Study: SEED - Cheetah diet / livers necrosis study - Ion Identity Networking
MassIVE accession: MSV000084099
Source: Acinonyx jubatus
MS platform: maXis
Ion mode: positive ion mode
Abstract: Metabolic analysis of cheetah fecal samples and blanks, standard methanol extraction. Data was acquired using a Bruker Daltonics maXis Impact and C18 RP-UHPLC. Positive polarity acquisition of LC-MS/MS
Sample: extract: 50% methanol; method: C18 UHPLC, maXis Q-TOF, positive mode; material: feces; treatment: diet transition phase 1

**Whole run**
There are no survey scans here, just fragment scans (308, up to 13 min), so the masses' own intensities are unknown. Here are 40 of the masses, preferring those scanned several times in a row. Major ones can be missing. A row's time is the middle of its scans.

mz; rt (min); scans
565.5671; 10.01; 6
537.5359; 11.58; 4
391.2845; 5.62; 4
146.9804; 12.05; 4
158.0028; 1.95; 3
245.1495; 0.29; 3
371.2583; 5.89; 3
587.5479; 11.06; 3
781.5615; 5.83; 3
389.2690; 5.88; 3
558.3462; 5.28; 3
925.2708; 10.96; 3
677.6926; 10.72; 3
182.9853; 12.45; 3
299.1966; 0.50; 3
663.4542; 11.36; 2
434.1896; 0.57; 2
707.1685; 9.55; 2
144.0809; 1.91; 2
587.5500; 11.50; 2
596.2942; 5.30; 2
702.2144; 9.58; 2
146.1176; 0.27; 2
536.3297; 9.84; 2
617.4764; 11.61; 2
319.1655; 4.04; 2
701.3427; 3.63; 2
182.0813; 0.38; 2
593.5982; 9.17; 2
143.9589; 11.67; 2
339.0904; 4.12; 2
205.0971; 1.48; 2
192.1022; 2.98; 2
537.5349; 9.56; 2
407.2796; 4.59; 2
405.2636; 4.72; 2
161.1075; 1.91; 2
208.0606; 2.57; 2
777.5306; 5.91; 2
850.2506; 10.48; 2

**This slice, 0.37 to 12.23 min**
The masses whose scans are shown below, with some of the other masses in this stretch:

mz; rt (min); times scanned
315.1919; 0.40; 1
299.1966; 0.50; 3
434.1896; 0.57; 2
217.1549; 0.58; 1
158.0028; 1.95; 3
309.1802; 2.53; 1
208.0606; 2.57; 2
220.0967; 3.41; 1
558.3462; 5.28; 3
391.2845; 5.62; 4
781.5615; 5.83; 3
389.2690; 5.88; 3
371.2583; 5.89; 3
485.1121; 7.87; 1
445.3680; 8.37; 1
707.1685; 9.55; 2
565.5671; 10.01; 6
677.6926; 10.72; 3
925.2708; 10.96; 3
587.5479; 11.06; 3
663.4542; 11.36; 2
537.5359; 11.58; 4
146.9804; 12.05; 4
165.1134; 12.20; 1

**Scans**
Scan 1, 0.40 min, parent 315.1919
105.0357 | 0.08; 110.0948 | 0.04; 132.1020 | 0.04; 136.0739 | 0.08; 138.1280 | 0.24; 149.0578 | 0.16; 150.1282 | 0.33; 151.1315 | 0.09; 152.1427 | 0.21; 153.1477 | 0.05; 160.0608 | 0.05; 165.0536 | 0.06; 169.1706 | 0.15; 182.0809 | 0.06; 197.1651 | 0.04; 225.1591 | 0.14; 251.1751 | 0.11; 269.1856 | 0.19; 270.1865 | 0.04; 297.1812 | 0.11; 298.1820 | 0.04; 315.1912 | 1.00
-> C15H27N2O5+; most likely C15H26N2O5 as [M+H]+. No structure assigned.
Annotated peaks:
  315.1912 C15H27N2O5+ (precursor)
  297.1812 C15H25N2O4+
  269.1856 C14H25N2O3+
  251.1751 C14H23N2O2+
  225.1591 C12H21N2O2+
  197.1651 C11H21N2O+
  182.0809 C9H12NO3+
  169.1706 C10H21N2+
  165.0536 C9H9O3+
  160.0608 C6H10NO4+
  152.1427 C10H18N+
  150.1282 C10H16N+
  138.1280 C9H16N+
  132.1020 C6H14NO2+

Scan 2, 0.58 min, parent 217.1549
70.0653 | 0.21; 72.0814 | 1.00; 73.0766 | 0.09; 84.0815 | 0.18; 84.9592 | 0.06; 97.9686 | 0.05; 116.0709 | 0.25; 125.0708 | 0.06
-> C10H21N2O3+; most likely C10H20N2O3 as [M+H]+. No structure assigned. Class: Carboxylic acids and derivatives.
Annotated peaks:
  116.0709 C5H10NO2+
  84.0815 C5H10N+
  73.0766 C3H9N2+
  72.0814 C4H10N+
  70.0653 C4H8N+
Ranked candidates for C10H20N2O3 [M+H]+:
  Valylvaline, CC(C)C(N)C(=O)NC(C(=O)O)C(C)C, p=16%
  none of these, p=84%

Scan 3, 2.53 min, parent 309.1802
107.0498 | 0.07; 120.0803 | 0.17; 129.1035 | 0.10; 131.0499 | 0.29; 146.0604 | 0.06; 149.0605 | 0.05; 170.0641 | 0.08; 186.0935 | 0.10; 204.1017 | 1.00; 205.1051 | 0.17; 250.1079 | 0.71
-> C16H25N2O4+; most likely C16H25N2O4 as [M]+. No structure assigned.
Annotated peaks:
  250.1079 C13H16NO4+
  204.1017 C12H14NO2+
  149.0605 C9H9O2+
  146.0604 C9H8NO+
  131.0499 C9H7O+
  120.0803 C8H10N+
  107.0498 C7H7O+
Ranked candidates for C16H25N2O4 [M]+:
  C[N+](C)(C)CC(O)CC(=O)NC(Cc1ccccc1)C(=O)O (in silico), p=21%
  none of these, p=79%

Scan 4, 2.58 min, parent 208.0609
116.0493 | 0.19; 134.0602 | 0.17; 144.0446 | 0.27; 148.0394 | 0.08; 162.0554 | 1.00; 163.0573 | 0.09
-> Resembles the [M+H]+ spectrum of 2-oxo-1,2,3,4-tetrahydroquinoline-4-carboxylic acid (O=C1CC(C(=O)O)c2ccccc2N1, m/z 192.0655); the precursor differs by +O. 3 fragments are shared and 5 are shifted. Likely C10H9NO4, observed as [M+H]+. Suggests an extra oxygen (hydroxylated or oxidized form). The link is tentative.
Annotated peaks:
  162.0554 C9H8NO2+
  148.0394 C8H6NO2+
  144.0446 C9H6NO+
  134.0602 C8H8NO+

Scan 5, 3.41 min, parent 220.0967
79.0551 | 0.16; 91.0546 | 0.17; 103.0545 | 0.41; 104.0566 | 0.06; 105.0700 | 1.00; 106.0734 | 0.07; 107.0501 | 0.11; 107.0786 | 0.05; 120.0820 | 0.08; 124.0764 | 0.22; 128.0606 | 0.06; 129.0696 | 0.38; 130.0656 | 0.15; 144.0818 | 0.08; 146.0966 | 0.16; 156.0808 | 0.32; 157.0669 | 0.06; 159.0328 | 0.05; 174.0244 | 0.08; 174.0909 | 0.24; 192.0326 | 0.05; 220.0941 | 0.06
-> Ion formula C12H14NO3+; adduct and structure open. Class: Carboxylic acids and derivatives.
Annotated peaks:
  174.0909 C11H12NO+
  156.0808 C11H10N+
  146.0966 C10H12N+
  130.0656 C9H8N+
  129.0696 C10H9+
  124.0764 C7H10NO+
  105.0700 C8H9+
  103.0545 C8H7+
  91.0546 C7H7+
  79.0551 C6H7+

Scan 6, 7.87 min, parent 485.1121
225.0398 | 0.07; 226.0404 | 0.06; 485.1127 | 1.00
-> Ion formula C23H21F3N2NaO3S+; adduct and structure open. This ion alone may not settle the call.
Annotated peaks:
  485.1127 C23H21F3N2NaO3S+ (precursor)
  225.0398 C8H11F2O3S+

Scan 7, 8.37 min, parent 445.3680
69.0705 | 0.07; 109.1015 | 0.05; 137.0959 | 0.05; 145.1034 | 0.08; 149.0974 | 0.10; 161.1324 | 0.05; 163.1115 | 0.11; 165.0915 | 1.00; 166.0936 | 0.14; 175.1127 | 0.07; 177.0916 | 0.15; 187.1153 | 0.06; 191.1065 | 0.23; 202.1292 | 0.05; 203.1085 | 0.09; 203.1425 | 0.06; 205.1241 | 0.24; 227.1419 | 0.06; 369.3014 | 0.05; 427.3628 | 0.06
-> Ion formula C29H49O3+; adduct and structure open. Class: Prenol lipids.
Annotated peaks:
  203.1425 C14H19O+
  191.1065 C12H15O2+
  177.0916 C11H13O2+
  175.1127 C12H15O+
  165.0915 C10H13O2+
  163.1115 C11H15O+
  161.1324 C12H17+
  137.0959 C9H13O+
  109.1015 C8H13+
  69.0705 C5H9+
Ranked candidates for C29H48O3 [M+H]+:
  Cc1c(C)c2c(c(C)c1O)CC(=O)C(C)(CCCC(C)CCCC(C)CCCC(C)C)O2, p=7%
  Cc1c(C)c2c(c(C)c1O)CCC(C)(CCCC(C)CCCC(C)CCCC(C)C=O)O2 (in silico), p=5%
  none of these, p=88%

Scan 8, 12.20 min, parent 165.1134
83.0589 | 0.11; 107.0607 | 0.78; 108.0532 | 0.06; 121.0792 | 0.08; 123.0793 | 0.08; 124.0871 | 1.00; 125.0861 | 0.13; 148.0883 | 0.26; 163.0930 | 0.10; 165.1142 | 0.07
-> Ion formula C8H13N4+; adduct and structure open.
Annotated peaks:
  165.1142 C8H13N4+ (precursor)
  124.0871 C6H10N3+
  107.0607 C6H7N2+

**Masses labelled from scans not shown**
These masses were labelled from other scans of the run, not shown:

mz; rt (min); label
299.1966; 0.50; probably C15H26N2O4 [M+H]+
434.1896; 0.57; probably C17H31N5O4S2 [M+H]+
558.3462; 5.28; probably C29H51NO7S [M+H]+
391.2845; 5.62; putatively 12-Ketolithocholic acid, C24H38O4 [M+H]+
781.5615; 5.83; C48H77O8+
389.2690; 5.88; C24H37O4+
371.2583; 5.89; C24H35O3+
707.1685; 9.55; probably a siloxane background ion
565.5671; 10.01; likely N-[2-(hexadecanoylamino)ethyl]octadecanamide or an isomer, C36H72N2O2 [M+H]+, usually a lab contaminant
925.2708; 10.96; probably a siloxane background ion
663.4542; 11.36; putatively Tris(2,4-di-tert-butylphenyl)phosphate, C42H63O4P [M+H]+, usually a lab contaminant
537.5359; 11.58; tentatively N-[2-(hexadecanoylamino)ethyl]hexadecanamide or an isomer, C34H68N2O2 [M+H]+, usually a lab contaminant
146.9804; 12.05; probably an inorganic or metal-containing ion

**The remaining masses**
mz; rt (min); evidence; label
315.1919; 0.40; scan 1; probably C15H26N2O5 [M+H]+
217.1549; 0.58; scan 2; probably C10H20N2O3 [M+H]+
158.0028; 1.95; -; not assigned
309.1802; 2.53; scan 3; probably C16H25N2O4 [M]+
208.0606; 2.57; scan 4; probably C10H9NO4 [M+H]+
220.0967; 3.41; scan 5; C12H14NO3+
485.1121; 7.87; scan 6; probably C23H21F3N2NaO3S+
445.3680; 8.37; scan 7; C29H49O3+
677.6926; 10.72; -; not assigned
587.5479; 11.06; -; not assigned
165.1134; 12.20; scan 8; C8H13N4+